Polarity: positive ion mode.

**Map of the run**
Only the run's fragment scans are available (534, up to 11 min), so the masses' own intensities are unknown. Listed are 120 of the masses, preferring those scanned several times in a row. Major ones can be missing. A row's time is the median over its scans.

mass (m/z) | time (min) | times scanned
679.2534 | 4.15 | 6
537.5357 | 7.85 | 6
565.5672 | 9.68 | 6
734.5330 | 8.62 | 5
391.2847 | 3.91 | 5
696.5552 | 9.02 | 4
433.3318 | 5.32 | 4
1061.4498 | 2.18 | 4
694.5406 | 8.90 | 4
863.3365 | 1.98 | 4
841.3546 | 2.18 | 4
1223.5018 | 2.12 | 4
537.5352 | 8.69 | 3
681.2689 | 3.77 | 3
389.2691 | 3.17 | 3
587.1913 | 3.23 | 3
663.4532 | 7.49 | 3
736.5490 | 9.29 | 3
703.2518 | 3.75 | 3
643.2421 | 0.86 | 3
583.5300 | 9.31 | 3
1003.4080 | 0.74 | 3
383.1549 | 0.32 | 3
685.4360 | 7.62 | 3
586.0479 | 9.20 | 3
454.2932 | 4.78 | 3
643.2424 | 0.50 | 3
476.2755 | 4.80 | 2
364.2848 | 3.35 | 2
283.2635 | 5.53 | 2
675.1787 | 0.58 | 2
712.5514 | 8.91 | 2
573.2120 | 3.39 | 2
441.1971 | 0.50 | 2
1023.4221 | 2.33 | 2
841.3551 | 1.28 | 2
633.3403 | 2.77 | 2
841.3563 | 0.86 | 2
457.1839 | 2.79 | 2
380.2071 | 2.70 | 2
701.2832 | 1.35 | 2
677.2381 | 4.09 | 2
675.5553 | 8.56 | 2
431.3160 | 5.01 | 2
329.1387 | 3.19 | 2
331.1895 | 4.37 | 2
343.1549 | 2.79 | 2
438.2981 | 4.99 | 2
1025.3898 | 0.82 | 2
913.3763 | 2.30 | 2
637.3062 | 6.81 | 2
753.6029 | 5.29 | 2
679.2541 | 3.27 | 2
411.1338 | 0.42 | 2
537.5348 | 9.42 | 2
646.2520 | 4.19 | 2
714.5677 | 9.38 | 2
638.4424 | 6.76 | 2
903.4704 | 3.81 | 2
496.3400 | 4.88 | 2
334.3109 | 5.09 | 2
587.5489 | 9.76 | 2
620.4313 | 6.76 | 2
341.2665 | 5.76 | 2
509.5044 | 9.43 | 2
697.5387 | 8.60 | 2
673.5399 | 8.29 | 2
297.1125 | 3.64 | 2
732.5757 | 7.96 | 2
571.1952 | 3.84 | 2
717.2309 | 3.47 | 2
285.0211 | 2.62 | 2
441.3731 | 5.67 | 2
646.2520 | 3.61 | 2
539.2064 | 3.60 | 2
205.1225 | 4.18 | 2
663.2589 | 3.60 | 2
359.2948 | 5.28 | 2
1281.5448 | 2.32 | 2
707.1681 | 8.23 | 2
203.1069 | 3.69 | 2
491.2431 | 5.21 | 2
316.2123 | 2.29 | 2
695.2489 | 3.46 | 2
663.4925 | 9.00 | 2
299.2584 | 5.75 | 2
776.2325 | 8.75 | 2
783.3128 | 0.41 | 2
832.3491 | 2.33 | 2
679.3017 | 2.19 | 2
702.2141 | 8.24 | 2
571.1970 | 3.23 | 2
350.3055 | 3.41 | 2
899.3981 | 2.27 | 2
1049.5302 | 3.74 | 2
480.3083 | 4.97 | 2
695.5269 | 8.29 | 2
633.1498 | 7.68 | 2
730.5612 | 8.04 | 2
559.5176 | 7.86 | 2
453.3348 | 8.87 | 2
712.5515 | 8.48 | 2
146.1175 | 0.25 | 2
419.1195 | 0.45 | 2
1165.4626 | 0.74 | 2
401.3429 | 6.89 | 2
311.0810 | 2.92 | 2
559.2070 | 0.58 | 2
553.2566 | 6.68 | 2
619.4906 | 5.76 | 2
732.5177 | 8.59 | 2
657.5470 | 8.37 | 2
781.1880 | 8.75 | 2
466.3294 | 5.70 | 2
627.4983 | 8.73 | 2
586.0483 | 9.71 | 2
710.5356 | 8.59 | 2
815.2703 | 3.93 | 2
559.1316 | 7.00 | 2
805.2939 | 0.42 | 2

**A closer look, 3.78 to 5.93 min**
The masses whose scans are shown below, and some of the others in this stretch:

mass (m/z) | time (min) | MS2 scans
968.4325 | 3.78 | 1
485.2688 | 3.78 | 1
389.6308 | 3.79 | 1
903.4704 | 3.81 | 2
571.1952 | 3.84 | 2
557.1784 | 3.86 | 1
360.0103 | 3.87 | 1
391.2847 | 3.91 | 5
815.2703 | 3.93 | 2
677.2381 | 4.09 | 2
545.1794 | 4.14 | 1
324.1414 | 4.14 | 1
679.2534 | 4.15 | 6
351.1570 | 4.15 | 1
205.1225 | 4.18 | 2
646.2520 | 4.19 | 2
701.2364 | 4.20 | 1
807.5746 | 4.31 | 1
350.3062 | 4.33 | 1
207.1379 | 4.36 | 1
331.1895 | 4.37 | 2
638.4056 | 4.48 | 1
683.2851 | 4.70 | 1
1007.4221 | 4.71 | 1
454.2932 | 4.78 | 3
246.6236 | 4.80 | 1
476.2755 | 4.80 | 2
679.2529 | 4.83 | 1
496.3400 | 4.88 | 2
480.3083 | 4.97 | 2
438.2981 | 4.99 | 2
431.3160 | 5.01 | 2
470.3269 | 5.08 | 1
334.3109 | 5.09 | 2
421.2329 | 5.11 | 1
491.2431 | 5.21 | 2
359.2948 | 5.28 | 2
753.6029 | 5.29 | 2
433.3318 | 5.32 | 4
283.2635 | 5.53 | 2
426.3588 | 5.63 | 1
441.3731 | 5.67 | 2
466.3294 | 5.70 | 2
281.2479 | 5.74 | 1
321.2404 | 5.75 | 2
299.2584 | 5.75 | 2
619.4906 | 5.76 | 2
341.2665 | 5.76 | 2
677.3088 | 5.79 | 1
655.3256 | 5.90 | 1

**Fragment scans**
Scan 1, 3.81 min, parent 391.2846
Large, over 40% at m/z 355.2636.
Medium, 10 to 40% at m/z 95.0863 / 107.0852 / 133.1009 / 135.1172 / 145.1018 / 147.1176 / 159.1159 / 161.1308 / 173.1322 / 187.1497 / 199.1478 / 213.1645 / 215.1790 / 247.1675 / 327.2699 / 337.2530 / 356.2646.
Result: C24H39O4+; most likely C24H38O4 as [M+H]+. No structure assigned. Class: Steroids and steroid derivatives.
Possible structures (probability):
  CC(CCC(=O)O)C1CCC2C3CC(=O)C4CC(O)CCC4(C)C3CCC12C as [M+H]+, p=0.16
  3beta,7beta-Dihydroxychol-5-en-24-oic Acid, CC(CCC(=O)O)C1CCC2C3C(O)C=C4CC(O)CCC4(C)C3CCC12C as [M+H]+, p=0.06
  Muricholic acid, CC(CCC(=O)O)C1CCC2C3C(O)C(O)C4CC(O)CCC4(C)C3CCC12C as [M+H-H2O]+, p=0.04
  12alpha-hydroxy-3-oxo-5beta-cholan-24-oate, CC(CCC(=O)O)C1CCC2C3CCC4CC(=O)CCC4(C)C3CC(O)C12C as [M+H]+, p=0.04
  not listed, p=0.70
Annotated peaks:
  m/z 355.2636 C24H35O2+
  m/z 337.2530 C24H33O+
  m/z 215.1790 C16H23+
  m/z 213.1645 C16H21+
  m/z 199.1478 C15H19+
  m/z 173.1322 C13H17+
  m/z 147.1176 C11H15+
  m/z 145.1018 C11H13+
  m/z 135.1172 C10H15+
  m/z 133.1009 C10H13+
  m/z 107.0852 C8H11+
  m/z 95.0863 C7H11+

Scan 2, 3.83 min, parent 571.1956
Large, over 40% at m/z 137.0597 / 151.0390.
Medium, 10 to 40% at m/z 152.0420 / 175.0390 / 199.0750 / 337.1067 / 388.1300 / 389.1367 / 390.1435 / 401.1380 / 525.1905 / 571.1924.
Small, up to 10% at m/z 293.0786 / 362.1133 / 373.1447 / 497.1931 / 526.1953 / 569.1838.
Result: Precursor loses CH2O2 to 525.1905. Low-mass fragments fit 137.0597 C8H9O2+. Formula candidates: C32H28N4NaO5+, score 0.12; C28H32ClN4O7+, score 0.10.

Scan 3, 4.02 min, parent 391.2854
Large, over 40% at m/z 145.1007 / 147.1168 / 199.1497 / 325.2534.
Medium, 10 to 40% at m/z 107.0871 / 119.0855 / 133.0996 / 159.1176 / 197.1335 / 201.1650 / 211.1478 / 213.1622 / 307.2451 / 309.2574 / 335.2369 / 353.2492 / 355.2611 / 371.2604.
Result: [M+H]+ of C24H38O4; best candidate, uncertain: 12-Ketolithocholic acid, CC(CCC(=O)O)C1CCC2C3CCC4CC(O)CCC4(C)C3CC(=O)C12C. Class: Steroids and steroid derivatives.
Possible structures for C24H38O4 [M+H]+ (probability):
  12-Ketolithocholic acid, CC(CCC(=O)O)C1CCC2C3CCC4CC(O)CCC4(C)C3CC(=O)C12C, p=0.51
  7beta-Hydroxy-12-oxo-5beta-cholan-24-oic Acid, CC(CCC(=O)O)C1CCC2C3C(O)CC4CCCCC4(C)C3CC(=O)C12C, p=0.04
  not listed, p=0.45
Annotated peaks:
  m/z 325.2534 C23H33O+
  m/z 309.2574 C23H33+
  m/z 211.1478 C16H19+
  m/z 197.1335 C15H17+
  m/z 159.1176 C12H15+
  m/z 147.1168 C11H15+
  m/z 145.1007 C11H13+
  m/z 119.0855 C9H11+

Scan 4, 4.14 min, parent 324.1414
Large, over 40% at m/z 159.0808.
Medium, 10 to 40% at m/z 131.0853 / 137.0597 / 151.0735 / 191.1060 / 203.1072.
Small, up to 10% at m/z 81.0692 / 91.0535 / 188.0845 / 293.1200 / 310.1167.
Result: Low-mass fragments fit 137.0597 C8H9O2+, 131.0853 C10H11+.

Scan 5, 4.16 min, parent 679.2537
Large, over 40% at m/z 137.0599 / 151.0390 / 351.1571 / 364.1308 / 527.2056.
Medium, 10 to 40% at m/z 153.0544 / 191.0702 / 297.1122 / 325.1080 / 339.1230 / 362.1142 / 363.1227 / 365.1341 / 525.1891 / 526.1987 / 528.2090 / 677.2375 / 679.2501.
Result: Low-mass fragments fit 153.0544 C8H9O3+, 137.0599 C8H9O2+.

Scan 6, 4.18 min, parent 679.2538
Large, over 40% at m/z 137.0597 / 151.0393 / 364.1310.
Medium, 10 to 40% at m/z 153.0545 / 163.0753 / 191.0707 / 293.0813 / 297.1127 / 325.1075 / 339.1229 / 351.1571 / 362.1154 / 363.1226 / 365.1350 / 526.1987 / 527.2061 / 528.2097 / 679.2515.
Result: Low-mass fragments fit 153.0545 C8H9O3+, 137.0597 C8H9O2+. Formula candidates: C26H44N2NaO17+, score 0.09.

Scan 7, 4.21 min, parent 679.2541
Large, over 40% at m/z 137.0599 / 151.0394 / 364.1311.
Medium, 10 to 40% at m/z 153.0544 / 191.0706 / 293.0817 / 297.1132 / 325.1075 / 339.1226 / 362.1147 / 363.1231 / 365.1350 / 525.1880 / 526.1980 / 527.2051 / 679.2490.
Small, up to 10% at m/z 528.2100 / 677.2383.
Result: Low-mass fragments fit 153.0544 C8H9O3+, 137.0599 C8H9O2+.

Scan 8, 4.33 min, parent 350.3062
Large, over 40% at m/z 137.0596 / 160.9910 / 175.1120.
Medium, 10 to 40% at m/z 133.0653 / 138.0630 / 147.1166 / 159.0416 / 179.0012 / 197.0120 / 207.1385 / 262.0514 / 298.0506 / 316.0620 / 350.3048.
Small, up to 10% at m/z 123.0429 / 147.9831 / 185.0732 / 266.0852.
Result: Ion formula probably C22H40NO2+.
Annotated peaks:
  m/z 350.3048 C22H40NO2+ precursor
  m/z 207.1385 C13H19O2+
  m/z 175.1120 C12H15O+
  m/z 147.1166 C11H15+
  m/z 137.0596 C8H9O2+
  m/z 133.0653 C9H9O+

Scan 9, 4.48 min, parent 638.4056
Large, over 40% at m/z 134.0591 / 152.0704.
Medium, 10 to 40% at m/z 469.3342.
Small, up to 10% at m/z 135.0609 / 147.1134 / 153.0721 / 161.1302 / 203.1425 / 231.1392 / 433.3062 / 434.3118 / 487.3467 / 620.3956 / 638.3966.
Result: C38H56NO7+; most likely C38H55NO7 as [M+H]+. No structure assigned. Class: Prenol lipids.
Possible structures for C38H55NO7 [M+H]+ (probability):
  CNc1ccccc1C(=O)OC1CC2(C)C(O)CC3(C)C(C(=O)CC4C5(C)CCC(O)C(C)(CO)C5CCC43C)C2CC1(C)C=O, p=0.44
  CNc1ccccc1C(=O)OC1CC2(C)C(O)CC3(C)C4(C)CCC5C(C)(CO)C(O)CCC5(C)C4CC4OC43C2CC1(C)C=O, p=0.18
  not listed, p=0.38
Annotated peaks:
  m/z 620.3956 C38H54NO6+
  m/z 469.3342 C33H43NO+•
  m/z 434.3118 C22H44NO7+
  m/z 203.1425 C14H19O+
  m/z 152.0704 C8H10NO2+

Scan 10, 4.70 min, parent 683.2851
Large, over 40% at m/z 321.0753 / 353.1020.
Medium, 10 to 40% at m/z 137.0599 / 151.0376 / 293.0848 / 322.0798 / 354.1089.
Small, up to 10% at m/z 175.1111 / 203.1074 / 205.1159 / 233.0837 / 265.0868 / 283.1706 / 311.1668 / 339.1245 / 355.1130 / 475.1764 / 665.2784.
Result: Low-mass fragments fit 137.0599 C8H9O2+.

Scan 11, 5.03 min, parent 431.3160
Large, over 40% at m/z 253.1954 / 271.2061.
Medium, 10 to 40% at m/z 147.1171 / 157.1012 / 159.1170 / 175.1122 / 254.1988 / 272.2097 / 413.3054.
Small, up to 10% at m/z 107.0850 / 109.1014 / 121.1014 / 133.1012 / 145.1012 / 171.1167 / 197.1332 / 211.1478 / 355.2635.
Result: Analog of diosgenin (CC1CCC2(OC1)OC1CC3C4CC=C5CC(O)CCC5(C)C4CCC3(C)C1C2C); mass difference +15.9949, +O. So [M+H]+ of C27H42O4. Reads as an extra oxygen (hydroxylated or oxidized form). Treat the relationship as a lead only.
Annotated peaks:
  m/z 271.2061 C19H27O+
  m/z 253.1954 C19H25+
  m/z 211.1478 C16H19+
  m/z 197.1332 C15H17+
  m/z 175.1122 C12H15O+
  m/z 171.1167 C13H15+
  m/z 159.1170 C12H15+
  m/z 157.1012 C12H13+
  m/z 147.1171 C11H15+
  m/z 145.1012 C11H13+
  m/z 133.1012 C10H13+
  m/z 121.1014 C9H13+
  m/z 109.1014 C8H13+
  m/z 107.0850 C8H11+

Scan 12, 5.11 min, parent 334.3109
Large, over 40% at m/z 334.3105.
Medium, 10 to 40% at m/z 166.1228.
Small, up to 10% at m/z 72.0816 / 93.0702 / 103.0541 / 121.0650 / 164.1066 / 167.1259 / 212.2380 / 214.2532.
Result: Ion formula C22H40NO+; adduct and structure open. Class: Phenol ethers.
Annotated peaks:
  m/z 334.3105 C22H40NO+ precursor
  m/z 214.2532 C14H32N+
  m/z 212.2380 C14H30N+
  m/z 166.1228 C10H16NO+
  m/z 164.1066 C10H14NO+
  m/z 121.0650 C8H9O+
  m/z 93.0702 C7H9+
  m/z 72.0816 C4H10N+

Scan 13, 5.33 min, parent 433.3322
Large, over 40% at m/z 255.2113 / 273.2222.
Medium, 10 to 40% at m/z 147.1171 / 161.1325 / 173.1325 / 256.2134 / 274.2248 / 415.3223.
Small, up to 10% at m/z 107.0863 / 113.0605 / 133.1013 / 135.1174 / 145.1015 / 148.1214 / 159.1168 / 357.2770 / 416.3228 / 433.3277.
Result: [M+H]+ of C27H44O4; a weak lead is Barbourgenin, CC1C2C(CC3C4CCC5CC(O)CCC5(C)C4CCC32C)OC12CCC(CO)CO2 or something close to it.
Annotated peaks:
  m/z 433.3277 C27H45O4+ precursor
  m/z 273.2222 C19H29O+
  m/z 255.2113 C19H27+
  m/z 173.1325 C13H17+
  m/z 161.1325 C12H17+
  m/z 159.1168 C12H15+
  m/z 147.1171 C11H15+
  m/z 145.1015 C11H13+
  m/z 135.1174 C10H15+
  m/z 133.1013 C10H13+
  m/z 113.0605 C6H9O2+
  m/z 107.0863 C8H11+

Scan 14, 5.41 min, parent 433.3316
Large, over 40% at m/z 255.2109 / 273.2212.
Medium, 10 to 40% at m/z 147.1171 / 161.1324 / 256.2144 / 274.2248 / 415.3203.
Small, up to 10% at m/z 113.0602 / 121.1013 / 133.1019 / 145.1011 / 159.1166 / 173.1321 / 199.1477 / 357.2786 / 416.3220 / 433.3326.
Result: [M+H]+ of C27H44O4; a weak lead is Barbourgenin, CC1C2C(CC3C4CCC5CC(O)CCC5(C)C4CCC32C)OC12CCC(CO)CO2 or something close to it.
Annotated peaks:
  m/z 433.3326 C27H45O4+ precursor
  m/z 415.3203 C27H43O3+
  m/z 357.2786 C24H37O2+
  m/z 273.2212 C19H29O+
  m/z 255.2109 C19H27+
  m/z 173.1321 C13H17+
  m/z 161.1324 C12H17+
  m/z 159.1166 C12H15+
  m/z 147.1171 C11H15+
  m/z 145.1011 C11H13+
  m/z 113.0602 C6H9O2+

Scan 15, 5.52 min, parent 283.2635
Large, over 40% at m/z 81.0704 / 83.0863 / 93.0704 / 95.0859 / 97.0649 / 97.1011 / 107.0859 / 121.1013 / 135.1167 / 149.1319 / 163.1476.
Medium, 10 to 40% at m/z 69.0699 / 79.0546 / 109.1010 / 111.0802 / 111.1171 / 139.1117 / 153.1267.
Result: C18H35O2+; most likely C18H34O2 as [M+H]+. No structure assigned. Class: Fatty Acyls.
Annotated peaks:
  m/z 153.1267 C10H17O+
  m/z 149.1319 C11H17+
  m/z 139.1117 C9H15O+
  m/z 135.1167 C10H15+
  m/z 121.1013 C9H13+
  m/z 111.1171 C8H15+
  m/z 111.0802 C7H11O+
  m/z 109.1010 C8H13+
  m/z 107.0859 C8H11+
  m/z 97.1011 C7H13+
  m/z 97.0649 C6H9O+
  m/z 95.0859 C7H11+
  m/z 93.0704 C7H9+
  m/z 83.0863 C6H11+
  m/z 81.0704 C6H9+
  m/z 79.0546 C6H7+
  m/z 69.0699 C5H9+

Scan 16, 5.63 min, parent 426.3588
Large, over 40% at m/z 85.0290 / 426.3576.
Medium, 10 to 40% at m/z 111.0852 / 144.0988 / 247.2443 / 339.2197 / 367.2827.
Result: Ion formula C25H48NO4+; adduct and structure open. This scan alone may not settle the call.
Annotated peaks:
  m/z 426.3576 C25H48NO4+ precursor
  m/z 85.0290 C4H5O2+

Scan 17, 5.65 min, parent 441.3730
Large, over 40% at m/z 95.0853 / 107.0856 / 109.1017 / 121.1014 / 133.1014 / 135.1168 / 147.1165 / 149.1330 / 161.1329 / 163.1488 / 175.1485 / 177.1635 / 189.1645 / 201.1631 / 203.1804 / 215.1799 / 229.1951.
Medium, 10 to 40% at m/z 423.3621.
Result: Ion formula C30H49O2+; adduct and structure open. Class: Prenol lipids.
Annotated peaks:
  m/z 423.3621 C30H47O+
  m/z 229.1951 C17H25+
  m/z 215.1799 C16H23+
  m/z 203.1804 C15H23+
  m/z 201.1631 C15H21+
  m/z 189.1645 C14H21+
  m/z 177.1635 C13H21+
  m/z 175.1485 C13H19+
  m/z 163.1488 C12H19+
  m/z 161.1329 C12H17+
  m/z 149.1330 C11H17+
  m/z 147.1165 C11H15+
  m/z 135.1168 C10H15+
  m/z 133.1014 C10H13+
  m/z 121.1014 C9H13+
  m/z 109.1017 C8H13+
  m/z 107.0856 C8H11+
  m/z 95.0853 C7H11+

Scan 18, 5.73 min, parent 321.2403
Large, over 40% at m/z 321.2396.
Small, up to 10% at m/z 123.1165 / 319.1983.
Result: C18H34NaO3+; most likely C18H34O3 as [M+Na]+. No structure assigned. This scan alone may not settle the call.
Annotated peaks:
  m/z 321.2396 C18H34NaO3+ precursor
  m/z 123.1165 C9H15+

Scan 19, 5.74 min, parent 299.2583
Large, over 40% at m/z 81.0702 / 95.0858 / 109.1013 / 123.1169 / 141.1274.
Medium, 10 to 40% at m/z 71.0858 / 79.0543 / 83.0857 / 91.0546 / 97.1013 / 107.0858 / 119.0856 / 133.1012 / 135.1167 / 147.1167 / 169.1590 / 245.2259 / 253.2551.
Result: Elutes with scan 18, and together they fit one molecule, C18H34O3, as [M+Na]+ there and [M+H]+ here. [M+H]+ of C18H34O3; best candidate, uncertain: 10-Oxooctadecanoic acid, CCCCCCCCC(=O)CCCCCCCCC(=O)O. Class: Fatty Acyls.
Possible structures for C18H34O3 [M+H]+ (probability):
  10-Oxooctadecanoic acid, CCCCCCCCC(=O)CCCCCCCCC(=O)O, p=0.65
  not listed, p=0.35
Annotated peaks:
  m/z 245.2259 C18H29+
  m/z 169.1590 C11H21O+
  m/z 147.1167 C11H15+
  m/z 141.1274 C9H17O+
  m/z 135.1167 C10H15+
  m/z 133.1012 C10H13+
  m/z 123.1169 C9H15+
  m/z 119.0856 C9H11+
  m/z 109.1013 C8H13+
  m/z 107.0858 C8H11+
  m/z 97.1013 C7H13+
  m/z 95.0858 C7H11+
  m/z 91.0546 C7H7+
  m/z 83.0857 C6H11+
  m/z 81.0702 C6H9+
  m/z 79.0543 C6H7+
  m/z 71.0858 C5H11+

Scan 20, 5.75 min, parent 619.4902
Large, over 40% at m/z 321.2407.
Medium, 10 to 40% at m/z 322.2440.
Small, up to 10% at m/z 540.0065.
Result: Elutes with scan 19, and together they fit one molecule, C18H34O3, as [M+H]+ there and [2M+Na]+ here. So this ion is probably C36H68NaO6+.
Annotated peaks:
  m/z 321.2407 C18H34NaO3+

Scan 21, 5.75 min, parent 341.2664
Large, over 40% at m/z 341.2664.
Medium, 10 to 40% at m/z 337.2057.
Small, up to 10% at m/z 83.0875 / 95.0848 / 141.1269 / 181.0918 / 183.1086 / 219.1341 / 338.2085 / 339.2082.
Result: Ion formula probably C18H38NaO4+. This ion alone may not settle the call.

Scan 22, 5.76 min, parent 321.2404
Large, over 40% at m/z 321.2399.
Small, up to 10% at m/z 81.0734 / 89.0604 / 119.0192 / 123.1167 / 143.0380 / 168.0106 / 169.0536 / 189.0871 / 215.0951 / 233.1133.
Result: Appears at about the same time as scan 19, and the two masses fit one molecule, C18H34O3, as [M+H]+ there and [M+Na]+ here. That would make the ion C18H34NaO3+.

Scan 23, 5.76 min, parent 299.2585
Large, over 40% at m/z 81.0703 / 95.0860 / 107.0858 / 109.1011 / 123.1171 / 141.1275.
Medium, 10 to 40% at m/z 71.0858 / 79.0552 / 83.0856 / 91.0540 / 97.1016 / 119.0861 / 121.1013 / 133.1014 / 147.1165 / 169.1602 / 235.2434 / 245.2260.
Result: Elutes with scan 18, and together they fit one molecule, C18H34O3, as [M+Na]+ there and [M+H]+ here. [M+H]+ of C18H34O3; best candidate, uncertain: 10-Oxooctadecanoic acid, CCCCCCCCC(=O)CCCCCCCCC(=O)O. Class: Fatty Acyls.
Possible structures for C18H34O3 [M+H]+ (probability):
  10-Oxooctadecanoic acid, CCCCCCCCC(=O)CCCCCCCCC(=O)O, p=0.65
  not listed, p=0.35
Annotated peaks:
  m/z 245.2260 C18H29+
  m/z 147.1165 C11H15+
  m/z 141.1275 C9H17O+
  m/z 133.1014 C10H13+
  m/z 123.1171 C9H15+
  m/z 121.1013 C9H13+
  m/z 119.0861 C9H11+
  m/z 109.1011 C8H13+
  m/z 107.0858 C8H11+
  m/z 97.1016 C7H13+
  m/z 95.0860 C7H11+
  m/z 91.0540 C7H7+
  m/z 83.0856 C6H11+
  m/z 81.0703 C6H9+
  m/z 79.0552 C6H7+
  m/z 71.0858 C5H11+

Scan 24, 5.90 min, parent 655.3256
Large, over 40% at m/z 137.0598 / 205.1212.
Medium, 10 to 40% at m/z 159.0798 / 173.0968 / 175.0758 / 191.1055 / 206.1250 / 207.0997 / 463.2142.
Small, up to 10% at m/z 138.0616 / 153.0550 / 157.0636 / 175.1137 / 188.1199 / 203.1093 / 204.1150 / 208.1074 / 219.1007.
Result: Low-mass fragments fit 153.0550 C8H9O3+, 137.0598 C8H9O2+.

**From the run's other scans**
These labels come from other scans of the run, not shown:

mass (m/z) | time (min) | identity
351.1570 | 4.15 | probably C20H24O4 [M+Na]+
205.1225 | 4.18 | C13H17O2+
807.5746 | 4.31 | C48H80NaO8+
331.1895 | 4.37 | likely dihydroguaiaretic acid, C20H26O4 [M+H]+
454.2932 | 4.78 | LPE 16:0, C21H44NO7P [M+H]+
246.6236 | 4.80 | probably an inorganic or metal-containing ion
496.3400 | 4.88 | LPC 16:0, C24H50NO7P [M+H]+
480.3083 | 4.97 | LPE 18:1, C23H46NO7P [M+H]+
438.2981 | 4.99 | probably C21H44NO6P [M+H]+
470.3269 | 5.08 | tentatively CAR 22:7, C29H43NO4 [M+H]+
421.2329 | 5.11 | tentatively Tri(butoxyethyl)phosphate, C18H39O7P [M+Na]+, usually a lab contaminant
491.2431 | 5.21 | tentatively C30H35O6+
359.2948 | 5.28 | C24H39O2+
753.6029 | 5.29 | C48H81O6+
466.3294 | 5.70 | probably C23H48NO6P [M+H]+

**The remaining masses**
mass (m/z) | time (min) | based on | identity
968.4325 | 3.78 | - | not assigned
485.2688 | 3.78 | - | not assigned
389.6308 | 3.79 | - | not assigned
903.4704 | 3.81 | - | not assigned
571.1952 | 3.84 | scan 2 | not assigned
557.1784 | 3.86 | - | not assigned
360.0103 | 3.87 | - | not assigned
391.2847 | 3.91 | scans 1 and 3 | tentatively 12-Ketolithocholic acid, C24H38O4 [M+H]+
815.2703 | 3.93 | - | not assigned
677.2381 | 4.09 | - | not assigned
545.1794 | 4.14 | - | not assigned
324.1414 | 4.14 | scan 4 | not assigned
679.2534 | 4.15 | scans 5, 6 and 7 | not assigned
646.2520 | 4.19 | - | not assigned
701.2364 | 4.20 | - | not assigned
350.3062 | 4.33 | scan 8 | tentatively C22H40NO2+
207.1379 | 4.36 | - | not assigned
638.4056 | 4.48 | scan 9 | probably C38H55NO7 [M+H]+
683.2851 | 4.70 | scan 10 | not assigned
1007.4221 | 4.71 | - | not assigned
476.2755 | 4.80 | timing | probably [M+Na]+ of the molecule that gives 454.2932 (LPE 16:0)
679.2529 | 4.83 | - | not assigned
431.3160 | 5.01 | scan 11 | probably C27H42O4 [M+H]+
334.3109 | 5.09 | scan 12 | C22H40NO+
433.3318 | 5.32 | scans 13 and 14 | tentatively Barbourgenin or an isomer, C27H44O4 [M+H]+
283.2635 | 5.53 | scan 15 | probably C18H34O2 [M+H]+
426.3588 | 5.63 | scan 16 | probably C25H48NO4+
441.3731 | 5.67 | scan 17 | C30H49O2+
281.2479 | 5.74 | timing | probably [M+H-H2O]+ of the molecule that gives 299.2584 (tentatively 10-Oxooctadecanoic acid)
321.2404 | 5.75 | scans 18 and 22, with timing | probably [M+Na]+ of the molecule that gives 299.2584 (tentatively 10-Oxooctadecanoic acid)
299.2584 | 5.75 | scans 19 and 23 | tentatively 10-Oxooctadecanoic acid, C18H34O3 [M+H]+
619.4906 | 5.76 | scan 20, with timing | probably [2M+Na]+ of the molecule that gives 299.2584 (tentatively 10-Oxooctadecanoic acid)
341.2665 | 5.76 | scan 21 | tentatively C18H38NaO4+
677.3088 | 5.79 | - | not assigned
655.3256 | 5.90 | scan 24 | not assigned

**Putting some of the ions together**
- At 4.78 min, 2 masses probably come from one molecule, LPE 16:0 (C21H44NO7P): 454.2932 [M+H]+ and 476.2755 [M+Na]+.
- At 5.75 min, 4 masses probably come from one molecule, tentatively 10-Oxooctadecanoic acid (C18H34O3): 299.2584 [M+H]+, 321.2404 [M+Na]+, 281.2479 [M+H-H2O]+ and 619.4906 [2M+Na]+.